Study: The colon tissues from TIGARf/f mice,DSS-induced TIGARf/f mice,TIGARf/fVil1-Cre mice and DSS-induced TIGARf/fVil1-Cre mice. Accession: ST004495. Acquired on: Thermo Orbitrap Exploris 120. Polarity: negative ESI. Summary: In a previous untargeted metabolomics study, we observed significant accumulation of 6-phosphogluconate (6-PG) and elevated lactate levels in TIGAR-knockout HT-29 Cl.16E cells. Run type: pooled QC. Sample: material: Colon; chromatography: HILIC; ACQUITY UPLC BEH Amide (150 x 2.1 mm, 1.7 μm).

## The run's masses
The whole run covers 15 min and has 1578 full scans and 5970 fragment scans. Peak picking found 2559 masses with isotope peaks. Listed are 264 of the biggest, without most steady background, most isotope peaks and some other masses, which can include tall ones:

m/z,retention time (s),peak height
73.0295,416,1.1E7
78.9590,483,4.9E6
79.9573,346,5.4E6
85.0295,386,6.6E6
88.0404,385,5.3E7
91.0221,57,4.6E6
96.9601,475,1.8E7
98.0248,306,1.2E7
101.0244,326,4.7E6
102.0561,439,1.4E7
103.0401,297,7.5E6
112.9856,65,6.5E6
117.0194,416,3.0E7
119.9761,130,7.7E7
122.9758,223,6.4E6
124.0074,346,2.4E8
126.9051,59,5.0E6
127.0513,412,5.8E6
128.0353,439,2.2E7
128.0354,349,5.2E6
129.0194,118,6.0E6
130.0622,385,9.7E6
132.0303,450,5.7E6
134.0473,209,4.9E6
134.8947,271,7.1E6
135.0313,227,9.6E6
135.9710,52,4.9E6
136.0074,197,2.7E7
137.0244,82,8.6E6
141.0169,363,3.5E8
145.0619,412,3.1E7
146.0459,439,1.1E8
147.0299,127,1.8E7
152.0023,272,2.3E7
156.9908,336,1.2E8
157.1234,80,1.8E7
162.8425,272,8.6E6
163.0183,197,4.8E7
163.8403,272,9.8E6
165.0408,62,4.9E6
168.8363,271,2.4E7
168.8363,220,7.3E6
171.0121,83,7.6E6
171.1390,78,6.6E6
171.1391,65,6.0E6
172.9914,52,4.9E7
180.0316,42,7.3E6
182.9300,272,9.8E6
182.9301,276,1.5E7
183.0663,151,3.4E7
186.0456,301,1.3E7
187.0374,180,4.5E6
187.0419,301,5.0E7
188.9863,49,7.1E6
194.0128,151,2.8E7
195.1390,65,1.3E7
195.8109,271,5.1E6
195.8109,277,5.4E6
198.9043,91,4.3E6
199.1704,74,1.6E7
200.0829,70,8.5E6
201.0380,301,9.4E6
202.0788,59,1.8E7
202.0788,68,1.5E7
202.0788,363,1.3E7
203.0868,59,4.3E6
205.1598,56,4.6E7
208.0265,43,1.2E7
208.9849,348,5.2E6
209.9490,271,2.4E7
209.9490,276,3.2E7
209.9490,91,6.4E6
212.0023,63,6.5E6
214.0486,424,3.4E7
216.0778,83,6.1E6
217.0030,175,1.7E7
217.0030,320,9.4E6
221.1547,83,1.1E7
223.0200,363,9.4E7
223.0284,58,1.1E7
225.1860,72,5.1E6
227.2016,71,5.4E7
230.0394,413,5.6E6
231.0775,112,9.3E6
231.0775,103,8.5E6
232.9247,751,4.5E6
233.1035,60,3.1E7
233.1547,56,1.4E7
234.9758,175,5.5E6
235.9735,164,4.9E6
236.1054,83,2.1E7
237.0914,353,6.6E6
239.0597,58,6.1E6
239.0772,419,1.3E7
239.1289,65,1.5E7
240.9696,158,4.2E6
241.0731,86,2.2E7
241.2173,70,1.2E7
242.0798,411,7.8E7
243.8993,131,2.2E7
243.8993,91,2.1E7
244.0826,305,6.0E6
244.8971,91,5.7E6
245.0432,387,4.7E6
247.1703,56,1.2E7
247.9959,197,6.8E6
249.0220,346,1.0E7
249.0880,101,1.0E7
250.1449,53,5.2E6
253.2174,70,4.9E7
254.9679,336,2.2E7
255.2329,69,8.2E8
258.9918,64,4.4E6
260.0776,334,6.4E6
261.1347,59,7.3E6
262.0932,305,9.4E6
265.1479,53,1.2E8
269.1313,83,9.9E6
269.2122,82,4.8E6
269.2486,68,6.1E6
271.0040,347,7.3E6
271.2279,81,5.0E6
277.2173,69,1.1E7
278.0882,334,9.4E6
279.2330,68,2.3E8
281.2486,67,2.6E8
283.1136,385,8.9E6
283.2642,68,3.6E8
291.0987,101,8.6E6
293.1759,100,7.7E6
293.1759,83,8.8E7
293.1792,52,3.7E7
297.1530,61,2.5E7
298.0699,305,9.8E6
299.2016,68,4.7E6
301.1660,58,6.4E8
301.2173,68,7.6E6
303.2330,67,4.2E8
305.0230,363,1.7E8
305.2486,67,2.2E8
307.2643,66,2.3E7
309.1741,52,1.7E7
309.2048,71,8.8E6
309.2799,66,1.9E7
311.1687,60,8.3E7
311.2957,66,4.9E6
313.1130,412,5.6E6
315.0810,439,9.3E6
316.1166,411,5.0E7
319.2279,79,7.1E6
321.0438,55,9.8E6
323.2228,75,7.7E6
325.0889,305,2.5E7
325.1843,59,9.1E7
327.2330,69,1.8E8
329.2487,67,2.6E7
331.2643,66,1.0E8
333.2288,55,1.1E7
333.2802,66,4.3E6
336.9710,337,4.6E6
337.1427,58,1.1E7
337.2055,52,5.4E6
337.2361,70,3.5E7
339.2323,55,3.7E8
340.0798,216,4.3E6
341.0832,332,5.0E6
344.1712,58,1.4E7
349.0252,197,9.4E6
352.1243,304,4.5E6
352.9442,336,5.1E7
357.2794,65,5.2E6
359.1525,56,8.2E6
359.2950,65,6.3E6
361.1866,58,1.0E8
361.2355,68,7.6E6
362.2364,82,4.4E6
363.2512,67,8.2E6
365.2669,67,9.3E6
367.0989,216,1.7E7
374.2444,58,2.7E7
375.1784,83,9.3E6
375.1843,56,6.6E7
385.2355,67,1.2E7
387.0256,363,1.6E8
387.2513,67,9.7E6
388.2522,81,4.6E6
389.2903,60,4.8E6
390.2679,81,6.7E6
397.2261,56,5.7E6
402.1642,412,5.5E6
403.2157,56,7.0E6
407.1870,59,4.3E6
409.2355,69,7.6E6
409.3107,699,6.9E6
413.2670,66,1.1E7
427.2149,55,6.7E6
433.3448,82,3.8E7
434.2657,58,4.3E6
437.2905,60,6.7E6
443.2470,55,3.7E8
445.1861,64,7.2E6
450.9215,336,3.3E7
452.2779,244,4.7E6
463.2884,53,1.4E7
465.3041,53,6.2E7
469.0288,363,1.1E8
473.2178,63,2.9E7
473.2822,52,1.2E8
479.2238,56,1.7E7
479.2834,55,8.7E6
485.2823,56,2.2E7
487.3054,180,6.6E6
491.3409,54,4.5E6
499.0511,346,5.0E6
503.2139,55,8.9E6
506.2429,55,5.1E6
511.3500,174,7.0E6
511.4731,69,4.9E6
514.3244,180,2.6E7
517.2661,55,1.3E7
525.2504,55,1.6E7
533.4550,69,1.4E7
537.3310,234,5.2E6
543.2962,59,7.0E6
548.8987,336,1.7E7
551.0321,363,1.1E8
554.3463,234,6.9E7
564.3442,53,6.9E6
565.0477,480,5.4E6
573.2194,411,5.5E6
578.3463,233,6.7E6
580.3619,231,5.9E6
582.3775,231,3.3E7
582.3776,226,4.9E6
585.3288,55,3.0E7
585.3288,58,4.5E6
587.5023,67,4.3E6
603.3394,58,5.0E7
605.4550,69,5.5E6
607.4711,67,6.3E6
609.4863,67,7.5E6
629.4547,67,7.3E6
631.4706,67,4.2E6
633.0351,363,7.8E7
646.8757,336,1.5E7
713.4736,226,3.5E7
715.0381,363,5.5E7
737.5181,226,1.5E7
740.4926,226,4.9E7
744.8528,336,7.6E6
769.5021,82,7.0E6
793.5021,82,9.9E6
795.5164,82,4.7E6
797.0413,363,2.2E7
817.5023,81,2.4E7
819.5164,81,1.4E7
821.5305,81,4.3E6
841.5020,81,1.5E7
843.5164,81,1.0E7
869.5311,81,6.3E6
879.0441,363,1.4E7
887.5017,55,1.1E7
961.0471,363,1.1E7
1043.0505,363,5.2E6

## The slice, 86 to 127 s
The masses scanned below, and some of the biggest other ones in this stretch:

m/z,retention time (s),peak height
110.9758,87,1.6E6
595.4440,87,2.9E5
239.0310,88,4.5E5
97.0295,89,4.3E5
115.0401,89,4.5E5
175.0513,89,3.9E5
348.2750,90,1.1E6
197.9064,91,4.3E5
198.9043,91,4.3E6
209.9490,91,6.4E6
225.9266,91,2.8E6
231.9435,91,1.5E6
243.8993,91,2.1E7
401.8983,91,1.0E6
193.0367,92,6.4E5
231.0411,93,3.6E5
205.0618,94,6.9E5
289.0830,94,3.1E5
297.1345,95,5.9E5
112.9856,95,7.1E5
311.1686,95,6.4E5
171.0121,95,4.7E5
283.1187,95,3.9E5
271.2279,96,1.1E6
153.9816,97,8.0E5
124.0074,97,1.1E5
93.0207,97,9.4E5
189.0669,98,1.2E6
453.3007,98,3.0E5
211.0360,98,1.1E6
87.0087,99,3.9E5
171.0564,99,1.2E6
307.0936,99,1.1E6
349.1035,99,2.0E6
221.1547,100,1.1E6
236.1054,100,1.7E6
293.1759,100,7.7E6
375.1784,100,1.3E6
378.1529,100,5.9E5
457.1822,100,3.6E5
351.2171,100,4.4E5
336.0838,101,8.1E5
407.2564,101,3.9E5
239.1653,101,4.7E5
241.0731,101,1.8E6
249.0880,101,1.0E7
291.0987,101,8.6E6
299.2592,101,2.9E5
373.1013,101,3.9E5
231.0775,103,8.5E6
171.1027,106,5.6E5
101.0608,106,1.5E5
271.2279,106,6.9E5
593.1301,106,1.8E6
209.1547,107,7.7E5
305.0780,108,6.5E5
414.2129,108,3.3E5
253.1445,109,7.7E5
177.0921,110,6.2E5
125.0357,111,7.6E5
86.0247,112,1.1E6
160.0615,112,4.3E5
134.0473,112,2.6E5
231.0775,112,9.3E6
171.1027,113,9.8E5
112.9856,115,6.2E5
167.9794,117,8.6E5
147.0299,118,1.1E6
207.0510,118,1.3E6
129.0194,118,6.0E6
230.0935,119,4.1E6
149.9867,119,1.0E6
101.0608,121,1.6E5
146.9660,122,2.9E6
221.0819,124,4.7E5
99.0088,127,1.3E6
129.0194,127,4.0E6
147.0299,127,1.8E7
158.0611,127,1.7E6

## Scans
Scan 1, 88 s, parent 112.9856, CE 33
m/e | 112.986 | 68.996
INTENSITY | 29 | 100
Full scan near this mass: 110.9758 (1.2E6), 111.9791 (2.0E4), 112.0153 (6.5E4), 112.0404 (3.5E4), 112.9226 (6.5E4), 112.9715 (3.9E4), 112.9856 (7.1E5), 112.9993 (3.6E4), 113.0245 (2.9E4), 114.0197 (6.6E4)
[M-H]- of C2HF3O2, probably Trifluoroacetic acid, O=C(O)C(F)(F)F. Estimated probability 0.77. Class: Carboxylic acids and derivatives. This scan alone may not settle the call.
Possible structures for C2HF3O2 [M-H]- (probability):
Trifluoroacetic acid, O=C(O)C(F)(F)F 0.77
something else 0.23
Fragment ions:
112.986 C2F3O2- (precursor)
68.996 CF3-

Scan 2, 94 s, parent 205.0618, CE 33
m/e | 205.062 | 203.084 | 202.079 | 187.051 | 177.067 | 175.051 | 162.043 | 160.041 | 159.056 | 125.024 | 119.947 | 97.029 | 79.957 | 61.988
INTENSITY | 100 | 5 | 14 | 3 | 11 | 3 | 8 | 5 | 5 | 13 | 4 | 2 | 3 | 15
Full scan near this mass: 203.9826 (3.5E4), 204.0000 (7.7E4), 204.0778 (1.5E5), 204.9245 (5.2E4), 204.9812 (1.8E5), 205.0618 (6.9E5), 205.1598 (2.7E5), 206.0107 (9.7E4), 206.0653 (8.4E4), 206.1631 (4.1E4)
Ion formula C10H9N2O3-; adduct and structure open. Estimated probability 0.94.
Fragment ions:
205.062 C10H9N2O3- (precursor)
187.051 C10H7N2O2-
177.067 C9H9N2O2-
175.051 C9H7N2O2-
162.043 C8H6N2O2-•
160.041 C9H6NO2-
159.056 C9H7N2O-
125.024 C6H5O3-
97.029 C5H5O2-

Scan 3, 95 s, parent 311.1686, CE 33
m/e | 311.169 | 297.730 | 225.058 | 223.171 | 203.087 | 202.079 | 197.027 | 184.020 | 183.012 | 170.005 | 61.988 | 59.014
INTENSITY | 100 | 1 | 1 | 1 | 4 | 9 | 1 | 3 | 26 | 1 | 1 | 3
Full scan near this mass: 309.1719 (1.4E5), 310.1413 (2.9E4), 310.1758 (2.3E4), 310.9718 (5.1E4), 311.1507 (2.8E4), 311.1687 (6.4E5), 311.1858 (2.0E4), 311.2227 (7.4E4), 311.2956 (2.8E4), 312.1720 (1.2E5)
C17H27O3S-; most likely C17H28O3S as [M-H]-. No structure assigned. Estimated probability 0.98.
Possible structures for C17H28O3S [M-H]- (probability):
4-undecan-3-ylbenzenesulfonic acid, CCCCCCCCC(CC)c1ccc(S(=O)(=O)O)cc1 0.06
C11-LAS, CCCCCCC(CCCC)c1ccc(S(=O)(=O)O)cc1 0.06
4-undecan-2-ylbenzenesulfonic acid, CCCCCCCCCC(C)c1ccc(S(=O)(=O)O)cc1 0.05
4-undecan-6-ylbenzenesulfonic acid, CCCCCC(CCCCC)c1ccc(S(=O)(=O)O)cc1 0.04
4-undecan-4-ylbenzenesulfonic acid, CCCCCCCC(CCC)c1ccc(S(=O)(=O)O)cc1 (in silico) 0.03
something else 0.76
Fragment ions:
311.169 C17H27O3S- (precursor)
197.027 C9H9O3S-
184.020 C8H8O3S-•
183.012 C8H7O3S-
59.014 C2H3O2-

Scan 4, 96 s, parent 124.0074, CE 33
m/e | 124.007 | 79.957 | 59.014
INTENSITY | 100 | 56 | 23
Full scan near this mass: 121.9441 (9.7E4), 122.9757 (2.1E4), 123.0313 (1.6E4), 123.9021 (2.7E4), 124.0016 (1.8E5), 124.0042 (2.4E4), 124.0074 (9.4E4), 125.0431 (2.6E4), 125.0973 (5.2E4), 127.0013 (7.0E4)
C2H6NO3S-; most likely C2H7NO3S as [M-H]-. No structure assigned. Estimated probability 0.99.
Possible structures for C2H7NO3S [M-H]- (probability):
Taurine, NCCS(=O)(=O)O 0.13
dimethylsulfamic acid, CN(C)S(=O)(=O)O 0.07
something else 0.80
Fragment ions:
124.007 C2H6NO3S- (precursor)
59.014 C2H3O2-

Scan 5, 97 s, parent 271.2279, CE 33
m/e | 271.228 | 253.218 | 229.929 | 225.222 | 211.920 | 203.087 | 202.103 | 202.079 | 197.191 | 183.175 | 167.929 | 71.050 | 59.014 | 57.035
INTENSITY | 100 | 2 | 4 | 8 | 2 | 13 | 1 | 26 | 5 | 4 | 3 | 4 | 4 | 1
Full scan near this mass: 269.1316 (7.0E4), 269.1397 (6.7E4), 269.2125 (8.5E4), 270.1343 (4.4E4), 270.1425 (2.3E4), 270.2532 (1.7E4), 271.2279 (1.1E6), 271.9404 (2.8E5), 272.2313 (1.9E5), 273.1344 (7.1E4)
Tentative composition C16H31O3-.

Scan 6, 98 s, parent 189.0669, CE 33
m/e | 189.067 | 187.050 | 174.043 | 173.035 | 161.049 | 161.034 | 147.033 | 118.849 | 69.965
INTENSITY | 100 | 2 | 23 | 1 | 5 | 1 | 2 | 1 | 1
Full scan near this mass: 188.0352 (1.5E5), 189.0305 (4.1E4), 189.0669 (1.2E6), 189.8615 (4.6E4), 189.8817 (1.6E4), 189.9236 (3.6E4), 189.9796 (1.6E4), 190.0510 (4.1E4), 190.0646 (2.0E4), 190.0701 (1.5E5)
C10H9N2O2-; most likely C10H10N2O2 as [M-H]-. No structure assigned. Estimated probability 0.95.
Fragment ions:
189.067 C10H9N2O2- (precursor)
174.043 C9H6N2O2-•
173.035 C9H5N2O2-

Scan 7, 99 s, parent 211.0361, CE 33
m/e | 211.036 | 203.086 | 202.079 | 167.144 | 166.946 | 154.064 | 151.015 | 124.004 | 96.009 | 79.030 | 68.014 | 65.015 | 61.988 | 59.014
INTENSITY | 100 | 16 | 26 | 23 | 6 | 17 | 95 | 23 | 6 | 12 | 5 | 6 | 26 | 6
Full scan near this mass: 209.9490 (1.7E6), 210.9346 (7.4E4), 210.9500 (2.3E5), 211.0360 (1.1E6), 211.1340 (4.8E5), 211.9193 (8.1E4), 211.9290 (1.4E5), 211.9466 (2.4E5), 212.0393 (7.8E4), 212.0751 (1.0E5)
Tentative composition C8H7N2O5-. Estimated probability 0.68.
Fragment ions:
211.036 C8H7N2O5- (precursor)
96.009 C4H2NO2-
79.030 C4H3N2-
68.014 C3H2NO-
65.015 C3HN2-
59.014 C2H3O2-

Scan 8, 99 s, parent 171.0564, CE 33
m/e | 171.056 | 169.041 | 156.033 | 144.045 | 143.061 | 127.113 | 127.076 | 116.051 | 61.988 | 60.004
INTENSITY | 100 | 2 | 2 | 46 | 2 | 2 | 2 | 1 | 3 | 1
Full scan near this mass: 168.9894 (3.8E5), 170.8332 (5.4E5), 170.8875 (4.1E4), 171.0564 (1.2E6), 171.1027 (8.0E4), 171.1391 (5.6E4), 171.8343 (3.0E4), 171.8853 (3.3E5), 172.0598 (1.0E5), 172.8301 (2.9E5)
C10H7N2O-; most likely C10H8N2O as [M-H]-. No structure assigned. Estimated probability 0.99.
Possible structures for C10H8N2O [M-H]- (probability):
2-(4-hydroxy-1H-indol-3-yl)acetonitrile, N#CCc1c[nH]c2cccc(O)c12 0.06
N#CCc1c[nH]c2cc(O)ccc12 (in silico) 0.06
something else 0.88
Fragment ions:
171.056 C10H7N2O- (precursor)
144.045 C9H6NO-
143.061 C9H7N2-

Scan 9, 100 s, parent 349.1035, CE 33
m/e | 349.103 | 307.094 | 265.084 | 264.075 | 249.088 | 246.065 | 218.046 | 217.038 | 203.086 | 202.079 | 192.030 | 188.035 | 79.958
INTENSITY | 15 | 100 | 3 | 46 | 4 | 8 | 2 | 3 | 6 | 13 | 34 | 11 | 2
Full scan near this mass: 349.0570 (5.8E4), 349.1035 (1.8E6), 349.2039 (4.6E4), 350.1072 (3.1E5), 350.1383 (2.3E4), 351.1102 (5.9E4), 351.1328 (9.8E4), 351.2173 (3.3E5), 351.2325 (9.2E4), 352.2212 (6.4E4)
Neutral losses: C2H2O to 307.094. Tentative formulas, best first: C16H17N2O7- 0.51. Top candidate: [M-H]- of C16H18N2O7. Under C16H17N2O7-: peaks explained: 307.094 C14H15N2O6-, 192.030 C9H6NO4-, 188.035 C10H6NO3-. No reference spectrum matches.

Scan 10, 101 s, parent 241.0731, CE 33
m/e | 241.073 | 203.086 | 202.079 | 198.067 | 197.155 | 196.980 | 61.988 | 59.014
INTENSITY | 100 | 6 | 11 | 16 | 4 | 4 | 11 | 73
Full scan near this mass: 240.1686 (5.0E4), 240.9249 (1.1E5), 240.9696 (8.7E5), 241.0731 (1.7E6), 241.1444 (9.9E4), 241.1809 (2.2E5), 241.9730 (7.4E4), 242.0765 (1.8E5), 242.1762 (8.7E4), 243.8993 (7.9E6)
Ion formula C12H9N4O2-; adduct and structure open. Estimated probability 1.00.
Fragment ions:
241.073 C12H9N4O2- (precursor)
198.067 C11H8N3O-
59.014 C2H3O2-

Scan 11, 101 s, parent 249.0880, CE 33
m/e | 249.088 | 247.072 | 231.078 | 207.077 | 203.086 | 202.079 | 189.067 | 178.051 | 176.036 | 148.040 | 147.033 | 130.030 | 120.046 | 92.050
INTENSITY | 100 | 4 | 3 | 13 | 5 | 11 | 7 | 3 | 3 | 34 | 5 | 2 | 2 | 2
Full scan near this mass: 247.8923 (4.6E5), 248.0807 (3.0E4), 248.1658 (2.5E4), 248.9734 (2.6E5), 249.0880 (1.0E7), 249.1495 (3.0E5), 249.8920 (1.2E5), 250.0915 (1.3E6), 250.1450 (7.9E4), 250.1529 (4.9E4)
Ion formula C12H13N2O4-; adduct and structure open. Estimated probability 1.00.
Fragment ions:
249.088 C12H13N2O4- (precursor)
231.078 C12H11N2O3-
207.077 C10H11N2O3-
189.067 C10H9N2O2-
178.051 C9H8NO3-
176.036 C9H6NO3-
148.040 C8H6NO2-
147.033 C8H5NO2-•
120.046 C7H6NO-
92.050 C6H6N-

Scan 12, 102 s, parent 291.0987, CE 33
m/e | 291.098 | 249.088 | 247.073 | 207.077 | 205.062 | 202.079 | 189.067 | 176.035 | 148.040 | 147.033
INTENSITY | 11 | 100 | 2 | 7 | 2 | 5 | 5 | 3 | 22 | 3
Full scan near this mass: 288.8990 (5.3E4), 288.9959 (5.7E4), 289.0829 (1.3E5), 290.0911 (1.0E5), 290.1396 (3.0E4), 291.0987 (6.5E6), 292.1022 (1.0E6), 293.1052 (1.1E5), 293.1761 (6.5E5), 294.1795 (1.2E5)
Tentative composition C14H15N2O5-. Estimated probability 0.51.
Fragment ions:
291.098 C14H15N2O5- (precursor)
249.088 C12H13N2O4-
207.077 C10H11N2O3-
189.067 C10H9N2O2-
148.040 C8H6NO2-

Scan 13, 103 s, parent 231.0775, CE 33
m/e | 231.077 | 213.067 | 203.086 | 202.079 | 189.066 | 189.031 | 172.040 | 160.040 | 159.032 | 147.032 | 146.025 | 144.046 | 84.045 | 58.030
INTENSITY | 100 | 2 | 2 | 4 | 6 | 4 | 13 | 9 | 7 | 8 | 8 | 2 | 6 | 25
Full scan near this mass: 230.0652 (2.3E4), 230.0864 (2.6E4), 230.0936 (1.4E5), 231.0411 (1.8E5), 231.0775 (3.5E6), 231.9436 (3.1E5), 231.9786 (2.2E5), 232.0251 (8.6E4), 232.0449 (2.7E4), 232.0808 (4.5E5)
C12H11N2O3-; most likely C12H12N2O3 as [M-H]-. No structure assigned. Estimated probability 0.99.
Fragment ions:
231.077 C12H11N2O3- (precursor)
213.067 C12H9N2O2-
189.066 C10H9N2O2-
189.031 C9H5N2O3-
172.040 C10H6NO2-
160.040 C9H6NO2-
159.032 C9H5NO2-•
147.032 C8H5NO2-•
144.046 C9H6NO-
84.045 C4H6NO-
58.030 C2H4NO-

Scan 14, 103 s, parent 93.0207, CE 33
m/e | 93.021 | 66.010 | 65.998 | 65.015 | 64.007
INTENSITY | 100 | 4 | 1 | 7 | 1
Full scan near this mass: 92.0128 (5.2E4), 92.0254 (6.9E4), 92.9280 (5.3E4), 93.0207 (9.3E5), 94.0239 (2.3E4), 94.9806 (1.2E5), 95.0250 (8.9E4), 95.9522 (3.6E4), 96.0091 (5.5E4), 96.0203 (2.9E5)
C3HN4-; most likely C3H2N4 as [M-H]-. No structure assigned.

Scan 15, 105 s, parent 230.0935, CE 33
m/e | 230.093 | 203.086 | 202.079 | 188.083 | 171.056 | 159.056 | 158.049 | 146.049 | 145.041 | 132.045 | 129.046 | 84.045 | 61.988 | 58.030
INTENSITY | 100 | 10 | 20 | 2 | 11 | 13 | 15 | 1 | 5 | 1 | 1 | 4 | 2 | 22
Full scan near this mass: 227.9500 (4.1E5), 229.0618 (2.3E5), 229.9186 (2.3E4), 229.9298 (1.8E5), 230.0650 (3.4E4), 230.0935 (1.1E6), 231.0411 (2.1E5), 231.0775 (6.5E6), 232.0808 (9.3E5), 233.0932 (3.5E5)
C12H12N3O2-; most likely C12H13N3O2 as [M-H]-. No structure assigned. Estimated probability 0.98.
Possible structures for C12H13N3O2 [M-H]- (probability):
CC(=O)NCCc1c[nH]c2ccc(N=O)cc12 (in silico) 0.09
CC(=O)NC1Cc2cccc3[nH]c(=O)n(c23)C1 0.04
something else 0.87
Fragment ions:
230.093 C12H12N3O2- (precursor)
188.083 C10H10N3O-
171.056 C10H7N2O-
159.056 C9H7N2O-
158.049 C9H6N2O-•
145.041 C8H5N2O-
129.046 C8H5N2-
84.045 C4H6NO-
58.030 C2H4NO-

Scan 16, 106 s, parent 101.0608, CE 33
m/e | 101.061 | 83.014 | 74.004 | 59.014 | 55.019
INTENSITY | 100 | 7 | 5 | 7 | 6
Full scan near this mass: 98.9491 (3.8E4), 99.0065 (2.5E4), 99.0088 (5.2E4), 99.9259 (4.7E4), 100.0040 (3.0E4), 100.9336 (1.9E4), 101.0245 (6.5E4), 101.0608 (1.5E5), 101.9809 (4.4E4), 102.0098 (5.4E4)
C5H9O2-; most likely C5H10O2 as [M-H]-. No structure assigned. Estimated probability 0.99.
Possible structures for C5H10O2 [M-H]- (probability):
Pivalic acid, CC(C)(C)C(=O)O 0.18
Ethyl propionate, CCOC(=O)CC 0.09
2-methylbutanoate, CCC(C)C(=O)O 0.09
isovalerate, CC(C)CC(=O)O 0.04
something else 0.60
Fragment ions:
101.061 C5H9O2- (precursor)
59.014 C2H3O2-
55.019 C3H3O-

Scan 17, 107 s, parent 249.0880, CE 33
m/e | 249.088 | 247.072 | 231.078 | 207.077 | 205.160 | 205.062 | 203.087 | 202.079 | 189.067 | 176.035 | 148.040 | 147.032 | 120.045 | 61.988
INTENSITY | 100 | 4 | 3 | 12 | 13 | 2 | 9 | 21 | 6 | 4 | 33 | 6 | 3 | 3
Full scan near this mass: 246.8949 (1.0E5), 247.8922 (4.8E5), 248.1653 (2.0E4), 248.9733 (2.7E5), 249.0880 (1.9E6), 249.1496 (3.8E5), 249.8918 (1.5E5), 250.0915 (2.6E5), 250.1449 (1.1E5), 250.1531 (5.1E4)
Elutes with scan 12, whose fragments include this mass, so it may be a piece broken off in the ion source. Going by this scan only: Ion formula C12H13N2O4-; adduct and structure open. Estimated probability 1.00.
Fragment ions:
249.088 C12H13N2O4- (precursor)
231.078 C12H11N2O3-
207.077 C10H11N2O3-
205.062 C10H9N2O3-
189.067 C10H9N2O2-
176.035 C9H6NO3-
148.040 C8H6NO2-
147.032 C8H5NO2-•
120.045 C7H6NO-

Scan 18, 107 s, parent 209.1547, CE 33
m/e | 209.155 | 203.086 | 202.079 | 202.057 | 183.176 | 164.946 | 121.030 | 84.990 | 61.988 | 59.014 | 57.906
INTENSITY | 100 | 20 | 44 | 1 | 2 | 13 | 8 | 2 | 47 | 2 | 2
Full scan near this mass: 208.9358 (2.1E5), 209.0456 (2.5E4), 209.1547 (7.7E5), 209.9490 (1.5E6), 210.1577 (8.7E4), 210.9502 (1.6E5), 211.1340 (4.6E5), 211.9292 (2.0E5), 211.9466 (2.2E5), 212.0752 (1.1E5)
Ion formula C13H21O2-; adduct and structure open. May be an in-source fragment. Some main peaks are unassigned, so the spectrum may be mixed.

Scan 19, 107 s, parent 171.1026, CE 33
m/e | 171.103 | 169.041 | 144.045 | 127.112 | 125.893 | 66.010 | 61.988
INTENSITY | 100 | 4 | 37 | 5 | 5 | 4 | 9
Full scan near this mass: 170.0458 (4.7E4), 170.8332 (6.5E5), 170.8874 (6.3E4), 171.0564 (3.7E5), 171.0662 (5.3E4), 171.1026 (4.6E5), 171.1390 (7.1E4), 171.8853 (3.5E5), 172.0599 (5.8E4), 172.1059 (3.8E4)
By mass alone: 127.112 C8H15O-. No formula scored well. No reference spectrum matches. The spectrum may be mixed.

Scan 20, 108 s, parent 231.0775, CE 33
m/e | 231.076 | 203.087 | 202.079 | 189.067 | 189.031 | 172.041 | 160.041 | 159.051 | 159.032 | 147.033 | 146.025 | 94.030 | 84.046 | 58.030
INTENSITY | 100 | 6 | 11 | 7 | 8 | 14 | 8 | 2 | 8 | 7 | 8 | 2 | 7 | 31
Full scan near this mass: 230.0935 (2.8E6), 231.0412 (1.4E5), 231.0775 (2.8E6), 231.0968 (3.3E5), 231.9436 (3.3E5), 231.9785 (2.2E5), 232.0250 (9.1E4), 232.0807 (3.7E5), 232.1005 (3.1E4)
C12H11N2O3-; most likely C12H12N2O3 as [M-H]-. No structure assigned. Estimated probability 0.99.
Fragment ions:
231.076 C12H11N2O3- (precursor)
189.067 C10H9N2O2-
189.031 C9H5N2O3-
172.041 C10H6NO2-
160.041 C9H6NO2-
159.032 C9H5NO2-•
147.033 C8H5NO2-•
94.030 C5H4NO-
84.046 C4H6NO-
58.030 C2H4NO-

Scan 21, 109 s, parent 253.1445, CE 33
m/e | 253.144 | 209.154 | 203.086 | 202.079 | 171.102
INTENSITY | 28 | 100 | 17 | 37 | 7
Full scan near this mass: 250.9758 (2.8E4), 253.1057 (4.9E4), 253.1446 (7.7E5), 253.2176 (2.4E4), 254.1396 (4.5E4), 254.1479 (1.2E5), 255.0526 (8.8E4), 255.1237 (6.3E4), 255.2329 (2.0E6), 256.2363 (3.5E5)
Tentatively C=C1C(=O)OC(CCCCCCCC)C1C(=O)O or a related isomer (C14H22O4, [M-H]-). Estimated probability 0.54.
Possible structures for C14H22O4 [M-H]- (probability):
C=C1C(=O)OC(CCCCCCCC)C1C(=O)O 0.29
something else 0.71
Fragment ions:
253.144 C14H21O4- (precursor)
209.154 C13H21O2-
171.102 C9H15O3-

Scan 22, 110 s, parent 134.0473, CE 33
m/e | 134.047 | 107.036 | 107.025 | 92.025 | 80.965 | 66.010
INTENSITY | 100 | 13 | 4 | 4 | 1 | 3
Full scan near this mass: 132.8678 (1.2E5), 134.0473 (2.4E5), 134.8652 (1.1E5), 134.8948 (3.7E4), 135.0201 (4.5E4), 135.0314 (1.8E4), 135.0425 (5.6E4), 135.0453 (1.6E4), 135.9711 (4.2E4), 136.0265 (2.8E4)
C5H4N5-; most likely C5H5N5 as [M-H]-. No structure assigned. Estimated probability 0.99.
Possible structures for C5H5N5 [M-H]- (probability):
Adenine, Nc1nc[nH]c2ncnc1-2 0.38
something else 0.62
Fragment ions:
134.047 C5H4N5- (precursor)
107.036 C4H3N4-
92.025 C4H2N3-

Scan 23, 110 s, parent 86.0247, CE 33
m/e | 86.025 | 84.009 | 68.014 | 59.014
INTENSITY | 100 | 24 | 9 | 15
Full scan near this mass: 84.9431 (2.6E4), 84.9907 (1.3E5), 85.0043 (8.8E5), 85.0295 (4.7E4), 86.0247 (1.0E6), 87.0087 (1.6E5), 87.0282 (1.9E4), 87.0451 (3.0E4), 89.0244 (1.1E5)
C3H4NO2-; most likely C3H5NO2 as [M-H]-. No structure assigned.

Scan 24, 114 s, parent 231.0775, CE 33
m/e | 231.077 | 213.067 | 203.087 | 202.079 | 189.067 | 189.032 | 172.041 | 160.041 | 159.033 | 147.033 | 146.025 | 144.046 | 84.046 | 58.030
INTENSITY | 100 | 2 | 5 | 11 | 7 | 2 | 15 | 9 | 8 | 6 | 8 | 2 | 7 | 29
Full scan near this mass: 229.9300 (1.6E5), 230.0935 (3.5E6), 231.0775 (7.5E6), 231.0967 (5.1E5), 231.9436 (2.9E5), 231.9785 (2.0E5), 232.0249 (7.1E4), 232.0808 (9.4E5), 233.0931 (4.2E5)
C12H11N2O3-; most likely C12H12N2O3 as [M-H]-. No structure assigned. Estimated probability 0.99.
Fragment ions:
231.077 C12H11N2O3- (precursor)
213.067 C12H9N2O2-
189.067 C10H9N2O2-
172.041 C10H6NO2-
160.041 C9H6NO2-
159.033 C9H5NO2-•
147.033 C8H5NO2-•
144.046 C9H6NO-
84.046 C4H6NO-
58.030 C2H4NO-

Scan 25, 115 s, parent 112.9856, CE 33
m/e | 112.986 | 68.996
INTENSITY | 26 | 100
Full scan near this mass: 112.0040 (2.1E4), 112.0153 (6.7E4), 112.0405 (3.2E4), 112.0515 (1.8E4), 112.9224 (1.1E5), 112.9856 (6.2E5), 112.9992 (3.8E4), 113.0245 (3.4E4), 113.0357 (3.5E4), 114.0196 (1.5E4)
C2F3O2-; most likely C2HF3O2 as [M-H]-. No structure assigned. This scan alone may not settle the call. Estimated probability 0.83.
Possible structures for C2HF3O2 [M-H]- (probability):
Trifluoroacetic acid, O=C(O)C(F)(F)F 0.34
2,2-difluoro-2-hydroxyacetyl fluoride, O=C(F)C(O)(F)F 0.04
something else 0.62
Fragment ions:
112.986 C2F3O2- (precursor)
68.996 CF3-

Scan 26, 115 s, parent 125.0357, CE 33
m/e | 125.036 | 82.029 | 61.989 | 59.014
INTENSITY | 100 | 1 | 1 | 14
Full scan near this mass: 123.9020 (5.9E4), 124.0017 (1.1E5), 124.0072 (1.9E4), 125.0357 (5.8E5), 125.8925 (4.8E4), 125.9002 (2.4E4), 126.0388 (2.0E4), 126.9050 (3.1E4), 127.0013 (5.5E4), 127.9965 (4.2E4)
Tentative composition C5H5N2O2-. Estimated probability 0.64.
Fragment ions:
125.036 C5H5N2O2- (precursor)
82.029 C4H4NO-
59.014 C2H3O2-

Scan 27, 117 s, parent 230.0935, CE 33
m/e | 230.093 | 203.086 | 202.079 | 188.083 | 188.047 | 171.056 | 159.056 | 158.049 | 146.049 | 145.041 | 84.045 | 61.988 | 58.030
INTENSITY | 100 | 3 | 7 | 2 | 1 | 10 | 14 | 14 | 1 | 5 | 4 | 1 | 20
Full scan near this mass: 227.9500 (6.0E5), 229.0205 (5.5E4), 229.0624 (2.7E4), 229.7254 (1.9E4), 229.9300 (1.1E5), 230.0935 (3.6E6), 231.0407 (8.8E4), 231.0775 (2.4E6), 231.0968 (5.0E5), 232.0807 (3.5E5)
C12H12N3O2-; most likely C12H13N3O2 as [M-H]-. No structure assigned. Estimated probability 0.98.
Possible structures for C12H13N3O2 [M-H]- (probability):
CC(=O)NCCc1c[nH]c2ccc(N=O)cc12 (in silico) 0.09
CC(=O)NC1Cc2cccc3[nH]c(=O)n(c23)C1 0.04
something else 0.87
Fragment ions:
230.093 C12H12N3O2- (precursor)
188.083 C10H10N3O-
171.056 C10H7N2O-
159.056 C9H7N2O-
158.049 C9H6N2O-•
145.041 C8H5N2O-
84.045 C4H6NO-
58.030 C2H4NO-

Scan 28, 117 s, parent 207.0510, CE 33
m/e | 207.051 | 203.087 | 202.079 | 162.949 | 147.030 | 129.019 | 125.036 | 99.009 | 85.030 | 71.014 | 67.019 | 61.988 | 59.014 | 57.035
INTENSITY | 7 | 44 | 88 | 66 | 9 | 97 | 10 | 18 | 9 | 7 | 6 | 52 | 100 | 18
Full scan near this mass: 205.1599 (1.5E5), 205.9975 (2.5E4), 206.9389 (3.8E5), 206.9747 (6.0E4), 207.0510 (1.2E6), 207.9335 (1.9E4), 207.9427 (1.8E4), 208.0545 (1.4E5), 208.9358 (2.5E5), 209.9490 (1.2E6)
Ion formula C7H11O7-; adduct and structure open.

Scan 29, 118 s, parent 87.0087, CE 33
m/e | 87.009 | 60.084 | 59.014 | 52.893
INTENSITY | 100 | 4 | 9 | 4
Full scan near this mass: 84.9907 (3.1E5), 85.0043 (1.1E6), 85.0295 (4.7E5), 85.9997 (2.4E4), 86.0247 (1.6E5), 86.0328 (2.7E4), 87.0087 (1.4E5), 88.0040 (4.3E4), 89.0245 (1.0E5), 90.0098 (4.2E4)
C3H3O3-; most likely C3H4O3 as [M-H]-. No structure assigned. Estimated probability 0.93.
Possible structures for C3H4O3 [M-H]- (probability):
Pyruvic acid, CC(=O)C(=O)O 0.36
3-Oxopropanoic acid, O=CCC(=O)O 0.04
something else 0.60
Fragment ions:
87.009 C3H3O3- (precursor)
59.014 C2H3O2-

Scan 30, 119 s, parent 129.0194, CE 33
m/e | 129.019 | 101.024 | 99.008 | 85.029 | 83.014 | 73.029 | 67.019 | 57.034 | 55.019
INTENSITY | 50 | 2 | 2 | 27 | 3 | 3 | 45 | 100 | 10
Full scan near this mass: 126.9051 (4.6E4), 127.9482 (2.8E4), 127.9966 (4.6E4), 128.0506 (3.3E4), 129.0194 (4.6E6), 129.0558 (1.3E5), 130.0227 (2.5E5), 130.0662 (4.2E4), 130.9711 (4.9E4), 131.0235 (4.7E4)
Appears at about the same time as scan 28, and the two masses fit one molecule, C5H8O5, as [M+CH3COO]- there and [M-H-H2O]- here. The ion is then C5H5O4-.
Fragment ions:
129.019 C5H5O4- (precursor)
85.029 C4H5O2-
67.019 C4H3O-
57.034 C3H5O-
55.019 C3H3O-

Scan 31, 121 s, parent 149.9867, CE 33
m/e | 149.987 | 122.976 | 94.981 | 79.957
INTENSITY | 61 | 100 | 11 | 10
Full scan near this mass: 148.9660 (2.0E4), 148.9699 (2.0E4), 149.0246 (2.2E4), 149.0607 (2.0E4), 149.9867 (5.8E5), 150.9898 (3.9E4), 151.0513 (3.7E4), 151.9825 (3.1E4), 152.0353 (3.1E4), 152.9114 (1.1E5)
C3H4NO4S-; most likely C3H5NO4S as [M-H]-. No structure assigned. Estimated probability 0.86.
Fragment ions:
149.987 C3H4NO4S- (precursor)
122.976 C2H3O4S-
94.981 CH3O3S-

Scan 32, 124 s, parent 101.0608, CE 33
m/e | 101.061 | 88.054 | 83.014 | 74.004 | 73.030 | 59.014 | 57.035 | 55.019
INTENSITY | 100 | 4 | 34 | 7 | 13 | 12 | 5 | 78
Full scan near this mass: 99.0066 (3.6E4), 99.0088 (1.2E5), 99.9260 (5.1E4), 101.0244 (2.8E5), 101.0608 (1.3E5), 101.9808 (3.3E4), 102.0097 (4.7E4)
C5H9O2-; most likely C5H10O2 as [M-H]-. No structure assigned. Estimated probability 0.94.
Possible structures for C5H10O2 [M-H]- (probability):
Ethyl propionate, CCOC(=O)CC 0.44
2-methylbutanoate, CCC(C)C(=O)O 0.04
something else 0.52
Fragment ions:
101.061 C5H9O2- (precursor)
73.030 C3H5O2-
59.014 C2H3O2-
57.035 C3H5O-
55.019 C3H3O-

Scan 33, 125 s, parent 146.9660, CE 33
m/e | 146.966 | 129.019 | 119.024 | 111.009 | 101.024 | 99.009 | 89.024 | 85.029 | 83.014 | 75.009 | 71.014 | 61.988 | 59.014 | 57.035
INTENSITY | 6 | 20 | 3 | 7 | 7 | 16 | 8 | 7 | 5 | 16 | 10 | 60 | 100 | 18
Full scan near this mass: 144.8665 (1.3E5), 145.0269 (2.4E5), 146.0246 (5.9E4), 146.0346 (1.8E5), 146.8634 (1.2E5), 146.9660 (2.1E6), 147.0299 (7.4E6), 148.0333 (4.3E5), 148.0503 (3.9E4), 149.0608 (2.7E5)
No formula scored well. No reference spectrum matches. The spectrum may be mixed.

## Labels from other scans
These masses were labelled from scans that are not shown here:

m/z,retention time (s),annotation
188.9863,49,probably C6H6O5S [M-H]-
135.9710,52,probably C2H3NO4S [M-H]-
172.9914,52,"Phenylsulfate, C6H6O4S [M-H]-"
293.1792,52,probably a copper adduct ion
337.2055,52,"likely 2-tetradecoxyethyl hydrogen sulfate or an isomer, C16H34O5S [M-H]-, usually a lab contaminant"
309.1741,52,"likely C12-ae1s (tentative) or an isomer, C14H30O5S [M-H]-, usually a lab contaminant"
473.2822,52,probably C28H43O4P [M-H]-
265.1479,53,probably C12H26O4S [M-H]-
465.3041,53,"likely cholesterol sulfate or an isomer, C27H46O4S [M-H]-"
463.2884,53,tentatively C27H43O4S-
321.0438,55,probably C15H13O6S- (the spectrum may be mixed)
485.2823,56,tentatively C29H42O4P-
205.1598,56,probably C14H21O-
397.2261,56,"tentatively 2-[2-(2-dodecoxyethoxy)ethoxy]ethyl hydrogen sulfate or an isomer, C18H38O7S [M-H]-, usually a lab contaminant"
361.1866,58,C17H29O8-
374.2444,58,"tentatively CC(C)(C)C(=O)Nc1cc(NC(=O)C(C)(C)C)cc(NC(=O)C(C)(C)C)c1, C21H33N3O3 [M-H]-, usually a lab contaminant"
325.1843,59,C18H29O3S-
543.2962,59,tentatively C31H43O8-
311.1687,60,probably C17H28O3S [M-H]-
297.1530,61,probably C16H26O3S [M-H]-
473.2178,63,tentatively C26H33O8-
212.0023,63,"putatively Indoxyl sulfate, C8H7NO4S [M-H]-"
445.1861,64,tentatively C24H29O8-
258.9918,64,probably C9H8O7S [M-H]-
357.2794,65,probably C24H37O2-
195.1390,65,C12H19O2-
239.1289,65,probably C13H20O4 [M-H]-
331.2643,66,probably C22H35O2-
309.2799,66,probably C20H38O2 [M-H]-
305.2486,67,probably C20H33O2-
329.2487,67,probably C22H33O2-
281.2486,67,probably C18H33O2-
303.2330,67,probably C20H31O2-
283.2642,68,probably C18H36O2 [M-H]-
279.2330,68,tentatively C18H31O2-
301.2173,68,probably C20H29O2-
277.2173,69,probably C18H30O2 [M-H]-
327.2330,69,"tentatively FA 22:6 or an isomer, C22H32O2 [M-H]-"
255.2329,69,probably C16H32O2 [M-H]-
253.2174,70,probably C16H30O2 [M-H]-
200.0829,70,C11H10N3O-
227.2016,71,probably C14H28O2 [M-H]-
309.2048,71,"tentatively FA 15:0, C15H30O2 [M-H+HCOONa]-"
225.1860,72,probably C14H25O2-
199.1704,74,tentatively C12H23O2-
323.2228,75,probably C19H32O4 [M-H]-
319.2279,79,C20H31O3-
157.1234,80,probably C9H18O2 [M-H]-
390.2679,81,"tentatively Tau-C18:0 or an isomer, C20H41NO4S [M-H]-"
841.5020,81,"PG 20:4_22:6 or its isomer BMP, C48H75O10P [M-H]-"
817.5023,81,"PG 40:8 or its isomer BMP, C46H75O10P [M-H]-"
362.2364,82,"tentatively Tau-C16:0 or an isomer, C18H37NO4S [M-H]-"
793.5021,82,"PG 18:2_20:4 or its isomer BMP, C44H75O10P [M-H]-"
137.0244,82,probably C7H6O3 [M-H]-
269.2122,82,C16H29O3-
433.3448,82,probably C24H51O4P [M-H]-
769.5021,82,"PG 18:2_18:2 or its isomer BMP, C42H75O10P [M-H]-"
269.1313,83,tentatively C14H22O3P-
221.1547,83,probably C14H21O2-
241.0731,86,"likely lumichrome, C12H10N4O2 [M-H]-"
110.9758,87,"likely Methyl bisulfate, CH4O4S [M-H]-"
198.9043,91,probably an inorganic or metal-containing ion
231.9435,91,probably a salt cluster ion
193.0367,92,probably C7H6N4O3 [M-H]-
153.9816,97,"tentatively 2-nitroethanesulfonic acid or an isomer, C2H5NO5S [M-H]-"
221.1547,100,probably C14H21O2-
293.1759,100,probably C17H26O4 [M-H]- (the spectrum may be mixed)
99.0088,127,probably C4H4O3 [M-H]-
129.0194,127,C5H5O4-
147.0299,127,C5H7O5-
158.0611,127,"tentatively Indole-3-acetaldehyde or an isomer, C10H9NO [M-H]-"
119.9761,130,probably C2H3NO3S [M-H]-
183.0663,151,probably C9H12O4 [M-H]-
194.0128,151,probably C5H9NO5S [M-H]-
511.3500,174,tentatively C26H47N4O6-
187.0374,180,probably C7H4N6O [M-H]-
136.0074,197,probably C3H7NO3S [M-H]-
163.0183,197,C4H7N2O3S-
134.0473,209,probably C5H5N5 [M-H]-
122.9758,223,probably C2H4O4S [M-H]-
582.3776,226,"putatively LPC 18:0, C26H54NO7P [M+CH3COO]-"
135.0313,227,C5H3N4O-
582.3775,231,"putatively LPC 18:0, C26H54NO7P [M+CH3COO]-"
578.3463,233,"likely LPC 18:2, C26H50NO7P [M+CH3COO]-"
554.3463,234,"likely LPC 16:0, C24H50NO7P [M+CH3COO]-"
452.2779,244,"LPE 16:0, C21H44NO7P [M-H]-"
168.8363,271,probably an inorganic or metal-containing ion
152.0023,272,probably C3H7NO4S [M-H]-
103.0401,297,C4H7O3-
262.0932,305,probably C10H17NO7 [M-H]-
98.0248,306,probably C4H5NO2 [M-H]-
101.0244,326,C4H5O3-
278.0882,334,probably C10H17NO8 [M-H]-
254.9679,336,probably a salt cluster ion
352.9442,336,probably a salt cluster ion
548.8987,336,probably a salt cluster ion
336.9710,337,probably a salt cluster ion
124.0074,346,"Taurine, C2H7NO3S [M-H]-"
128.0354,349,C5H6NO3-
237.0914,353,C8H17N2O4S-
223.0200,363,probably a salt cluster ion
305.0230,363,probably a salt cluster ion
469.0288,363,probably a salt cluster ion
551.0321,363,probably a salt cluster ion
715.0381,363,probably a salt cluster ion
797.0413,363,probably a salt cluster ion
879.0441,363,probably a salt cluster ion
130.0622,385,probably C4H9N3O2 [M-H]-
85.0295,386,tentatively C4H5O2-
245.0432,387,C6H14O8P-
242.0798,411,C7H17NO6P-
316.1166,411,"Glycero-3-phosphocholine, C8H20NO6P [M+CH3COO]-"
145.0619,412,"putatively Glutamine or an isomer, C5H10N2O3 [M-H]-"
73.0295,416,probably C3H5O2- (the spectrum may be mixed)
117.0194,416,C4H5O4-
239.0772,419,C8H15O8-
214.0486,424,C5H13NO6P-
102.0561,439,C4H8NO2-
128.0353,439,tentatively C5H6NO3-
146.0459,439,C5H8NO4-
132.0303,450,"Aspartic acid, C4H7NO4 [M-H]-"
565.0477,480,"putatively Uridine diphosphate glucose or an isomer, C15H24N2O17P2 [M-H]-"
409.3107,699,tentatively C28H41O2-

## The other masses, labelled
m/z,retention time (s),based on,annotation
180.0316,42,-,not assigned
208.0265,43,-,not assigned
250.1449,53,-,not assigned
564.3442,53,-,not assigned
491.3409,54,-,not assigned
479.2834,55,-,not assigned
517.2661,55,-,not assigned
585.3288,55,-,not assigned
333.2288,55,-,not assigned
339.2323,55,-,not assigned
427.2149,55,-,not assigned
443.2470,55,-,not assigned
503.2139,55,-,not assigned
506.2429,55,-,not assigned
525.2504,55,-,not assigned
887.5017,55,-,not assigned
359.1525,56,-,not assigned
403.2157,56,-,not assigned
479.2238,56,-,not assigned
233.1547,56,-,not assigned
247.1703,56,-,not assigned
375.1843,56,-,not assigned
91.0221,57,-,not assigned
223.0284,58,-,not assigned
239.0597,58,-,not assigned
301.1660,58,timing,probably [M-H]- of the molecule that gives 361.1866 (C15H26O6)
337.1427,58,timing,probably [M+Cl]- of the molecule that gives 361.1866 (C15H26O6)
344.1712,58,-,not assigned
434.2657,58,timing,"probably [M+CH3COO]- of the molecule that gives 374.2444 (C21H33N3O3), usually a lab contaminant"
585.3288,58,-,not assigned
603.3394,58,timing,probably [2M-H]- of the molecule that gives 361.1866 (C15H26O6)
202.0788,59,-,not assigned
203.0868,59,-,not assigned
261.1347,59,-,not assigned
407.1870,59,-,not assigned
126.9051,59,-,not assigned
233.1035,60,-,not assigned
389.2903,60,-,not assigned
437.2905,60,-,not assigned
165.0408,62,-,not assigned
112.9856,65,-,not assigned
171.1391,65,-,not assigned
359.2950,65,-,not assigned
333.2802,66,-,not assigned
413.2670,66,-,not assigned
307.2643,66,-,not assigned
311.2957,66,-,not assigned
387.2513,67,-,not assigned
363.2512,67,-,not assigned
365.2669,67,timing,probably [M-H+CH3COONa]- of the molecule that gives 283.2642 (C18H36O2)
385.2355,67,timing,probably [M-H+CH3COONa]- of the molecule that gives 303.2330 (C20H32O2)
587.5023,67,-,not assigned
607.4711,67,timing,probably [2M-H]- of the molecule that gives 303.2330 (C20H32O2)
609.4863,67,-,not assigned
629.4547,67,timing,probably [2M+Na-2H]- of the molecule that gives 303.2330 (C20H32O2)
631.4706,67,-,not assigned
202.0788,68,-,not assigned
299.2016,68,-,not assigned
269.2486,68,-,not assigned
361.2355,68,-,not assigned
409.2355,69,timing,probably [M-H+CH3COONa]- of the molecule that gives 327.2330 (tentatively FA 22:6 or an isomer)
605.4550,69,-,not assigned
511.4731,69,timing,probably [2M-H]- of the molecule that gives 255.2329 (C16H32O2)
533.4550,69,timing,probably [2M+Na-2H]- of the molecule that gives 255.2329 (C16H32O2)
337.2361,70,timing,probably [M-H+CH3COONa]- of the molecule that gives 255.2329 (C16H32O2)
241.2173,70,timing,probably [M-H]- of the molecule that gives 309.2048 (tentatively FA 15:0)
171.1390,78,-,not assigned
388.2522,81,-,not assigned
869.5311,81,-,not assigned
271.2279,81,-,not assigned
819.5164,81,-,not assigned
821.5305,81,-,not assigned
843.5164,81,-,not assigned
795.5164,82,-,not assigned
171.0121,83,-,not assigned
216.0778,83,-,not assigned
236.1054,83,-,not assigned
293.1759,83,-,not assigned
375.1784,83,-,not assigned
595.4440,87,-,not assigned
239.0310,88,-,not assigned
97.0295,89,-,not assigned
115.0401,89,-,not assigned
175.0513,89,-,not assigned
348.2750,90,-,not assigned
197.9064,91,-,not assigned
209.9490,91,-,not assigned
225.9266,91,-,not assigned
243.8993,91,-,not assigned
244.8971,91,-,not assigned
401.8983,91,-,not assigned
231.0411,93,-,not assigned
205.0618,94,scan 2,C10H9N2O3-
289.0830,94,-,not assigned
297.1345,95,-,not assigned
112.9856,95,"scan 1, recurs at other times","likely Trifluoroacetic acid, C2HF3O2 [M-H]-, usually a lab contaminant (perhaps background, or a peak's tail)"
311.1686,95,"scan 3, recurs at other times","probably C17H28O3S [M-H]- (perhaps background, or a peak's tail)"
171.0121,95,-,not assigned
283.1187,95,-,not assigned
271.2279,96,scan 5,tentatively C16H31O3-
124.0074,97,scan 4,probably C2H7NO3S [M-H]-
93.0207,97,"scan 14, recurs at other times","probably C3H2N4 [M-H]- (perhaps background, or a peak's tail)"
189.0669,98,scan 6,probably C10H10N2O2 [M-H]-
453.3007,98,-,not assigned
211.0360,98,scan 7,tentatively C8H7N2O5-
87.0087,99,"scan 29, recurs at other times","probably C3H4O3 [M-H]- (perhaps background, or a peak's tail)"
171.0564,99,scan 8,probably C10H8N2O [M-H]-
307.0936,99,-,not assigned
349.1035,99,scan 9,not assigned
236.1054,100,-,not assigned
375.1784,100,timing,probably [M-H+CH3COONa]- of the molecule that gives 293.1759 (C17H26O4)
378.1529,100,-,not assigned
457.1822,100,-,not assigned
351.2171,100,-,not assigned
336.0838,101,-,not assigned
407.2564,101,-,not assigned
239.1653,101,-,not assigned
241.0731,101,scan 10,C12H9N4O2-
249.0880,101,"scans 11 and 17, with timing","C12H13N2O4-, probably an in-source fragment of the molecule that gives 291.0987 (tentatively C14H15N2O5-)"
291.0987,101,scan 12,tentatively C14H15N2O5-
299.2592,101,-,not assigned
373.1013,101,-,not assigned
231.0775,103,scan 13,probably C12H12N2O3 [M-H]-
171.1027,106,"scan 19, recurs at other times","not assigned (perhaps background, or a peak's tail)"
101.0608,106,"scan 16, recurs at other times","probably C5H10O2 [M-H]- (perhaps background, or a peak's tail)"
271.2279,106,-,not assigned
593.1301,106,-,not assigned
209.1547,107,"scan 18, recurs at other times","probably C13H21O2- (the spectrum may be mixed) (perhaps background, or a peak's tail)"
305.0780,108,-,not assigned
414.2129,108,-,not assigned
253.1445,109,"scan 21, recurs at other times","tentatively C=C1C(=O)OC(CCCCCCCC)C1C(=O)O or an isomer, C14H22O4 [M-H]- (perhaps background, or a peak's tail)"
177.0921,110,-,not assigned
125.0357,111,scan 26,tentatively C5H5N2O2-
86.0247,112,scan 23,probably C3H5NO2 [M-H]-
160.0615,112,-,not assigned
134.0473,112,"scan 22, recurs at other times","probably C5H5N5 [M-H]- (perhaps background, or a peak's tail)"
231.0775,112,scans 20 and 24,probably C12H12N2O3 [M-H]-
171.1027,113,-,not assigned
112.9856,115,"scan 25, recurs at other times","probably C2HF3O2 [M-H]- (perhaps background, or a peak's tail)"
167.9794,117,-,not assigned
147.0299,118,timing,probably [M-H]- of the molecule that gives 207.0510 (C5H8O5)
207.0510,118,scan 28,"probably C7H11O7-, which with 147.0299 and 129.0194 fits [M+CH3COO]- of C5H8O5"
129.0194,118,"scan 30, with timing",probably [M-H-H2O]- of the molecule that gives 207.0510 (C5H8O5)
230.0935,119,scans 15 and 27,probably C12H13N3O2 [M-H]-
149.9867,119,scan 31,probably C3H5NO4S [M-H]-
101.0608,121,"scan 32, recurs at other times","probably C5H10O2 [M-H]- (perhaps background, or a peak's tail)"
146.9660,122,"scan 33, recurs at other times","not assigned (perhaps background, or a peak's tail)"
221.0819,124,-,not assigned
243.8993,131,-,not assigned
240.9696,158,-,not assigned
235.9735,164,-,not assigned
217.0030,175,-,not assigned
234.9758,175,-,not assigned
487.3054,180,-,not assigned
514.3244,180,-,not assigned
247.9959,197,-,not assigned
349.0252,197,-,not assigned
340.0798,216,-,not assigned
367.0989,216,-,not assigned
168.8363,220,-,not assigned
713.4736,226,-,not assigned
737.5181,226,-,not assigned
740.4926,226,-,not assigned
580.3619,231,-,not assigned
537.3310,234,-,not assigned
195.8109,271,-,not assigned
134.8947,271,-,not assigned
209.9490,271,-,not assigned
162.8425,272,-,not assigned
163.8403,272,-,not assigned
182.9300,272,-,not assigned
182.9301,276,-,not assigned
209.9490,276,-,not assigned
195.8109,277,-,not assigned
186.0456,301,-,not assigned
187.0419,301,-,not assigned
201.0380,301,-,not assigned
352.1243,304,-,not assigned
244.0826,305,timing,probably [M-H-H2O]- of the molecule that gives 262.0932 (C10H17NO7)
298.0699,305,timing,probably [M+Cl]- of the molecule that gives 262.0932 (C10H17NO7)
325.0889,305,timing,probably [M+NO3]- of the molecule that gives 262.0932 (C10H17NO7)
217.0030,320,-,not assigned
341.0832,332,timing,probably [M+NO3]- of the molecule that gives 278.0882 (C10H17NO8)
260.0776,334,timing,probably [M-H-H2O]- of the molecule that gives 278.0882 (C10H17NO8)
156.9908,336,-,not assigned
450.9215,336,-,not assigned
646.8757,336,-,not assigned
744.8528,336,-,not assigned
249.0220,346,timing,probably [2M-H]- of the molecule that gives 124.0074 (Taurine)
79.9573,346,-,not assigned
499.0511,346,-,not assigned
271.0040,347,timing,probably [2M+Na-2H]- of the molecule that gives 124.0074 (Taurine)
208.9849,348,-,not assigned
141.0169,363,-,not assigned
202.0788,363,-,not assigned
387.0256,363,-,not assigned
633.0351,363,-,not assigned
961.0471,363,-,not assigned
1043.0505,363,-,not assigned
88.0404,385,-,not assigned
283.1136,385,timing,probably [2M+Na-2H]- of the molecule that gives 130.0622 (C4H9N3O2)
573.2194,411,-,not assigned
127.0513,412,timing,probably [M-H-H2O]- of the molecule that gives 145.0619 (putatively Glutamine or an isomer)
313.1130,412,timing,probably [2M+Na-2H]- of the molecule that gives 145.0619 (putatively Glutamine or an isomer)
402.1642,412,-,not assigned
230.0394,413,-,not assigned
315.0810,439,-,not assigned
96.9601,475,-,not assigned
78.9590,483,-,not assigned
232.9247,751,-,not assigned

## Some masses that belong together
- At 58 s, 2 masses probably come from one molecule, tentatively CC(C)(C)C(=O)Nc1cc(NC(=O)C(C)(C)C)cc(NC(=O)C(C)(C)C)c1 (C21H33N3O3), usually a lab contaminant: 374.2444 [M-H]- and 434.2657 [M+CH3COO]-.
- At 58 s, 4 masses probably come from one molecule, C15H26O6: 361.1866 [M+CH3COO]-, 301.1660 [M-H]-, 337.1427 [M+Cl]- and 603.3394 [2M-H]-.
- At 67 s, 4 masses probably come from one molecule, C20H32O2: 303.2330 [M-H]-, 385.2355 [M-H+CH3COONa]-, 607.4711 [2M-H]- and 629.4547 [2M+Na-2H]-.
- At 68 s, 2 masses probably come from one molecule, C18H36O2: 283.2642 [M-H]- and 365.2669 [M-H+CH3COONa]-.
- At 69 s, 2 masses probably come from one molecule, tentatively FA 22:6 or an isomer (C22H32O2): 327.2330 [M-H]- and 409.2355 [M-H+CH3COONa]-.
- At 69 s, 4 masses probably come from one molecule, C16H32O2: 255.2329 [M-H]-, 337.2361 [M-H+CH3COONa]-, 511.4731 [2M-H]- and 533.4550 [2M+Na-2H]-.
- At 71 s, 2 masses probably come from one molecule, tentatively FA 15:0 (C15H30O2): 309.2048 [M-H+HCOONa]- and 241.2173 [M-H]-.
- At 100 s, 2 masses probably come from one molecule, C17H26O4: 293.1759 [M-H]- and 375.1784 [M-H+CH3COONa]-.
- At 118 s, 3 masses probably come from one molecule, C5H8O5: 207.0510 [M+CH3COO]-, 147.0299 [M-H]- and 129.0194 [M-H-H2O]-.
- At 305 s, 4 masses probably come from one molecule, C10H17NO7: 262.0932 [M-H]-, 298.0699 [M+Cl]-, 325.0889 [M+NO3]- and 244.0826 [M-H-H2O]-.
- At 334 s, 3 masses probably come from one molecule, C10H17NO8: 278.0882 [M-H]-, 341.0832 [M+NO3]- and 260.0776 [M-H-H2O]-.
- At 346 s, 3 masses probably come from one molecule, Taurine (C2H7NO3S): 124.0074 [M-H]-, 249.0220 [2M-H]- and 271.0040 [2M+Na-2H]-.
- At 385 s, 2 masses probably come from one molecule, C4H9N3O2: 130.0622 [M-H]- and 283.1136 [2M+Na-2H]-.
- At 412 s, 3 masses probably come from one molecule, putatively Glutamine or an isomer (C5H10N2O3): 145.0619 [M-H]-, 127.0513 [M-H-H2O]- and 313.1130 [2M+Na-2H]-.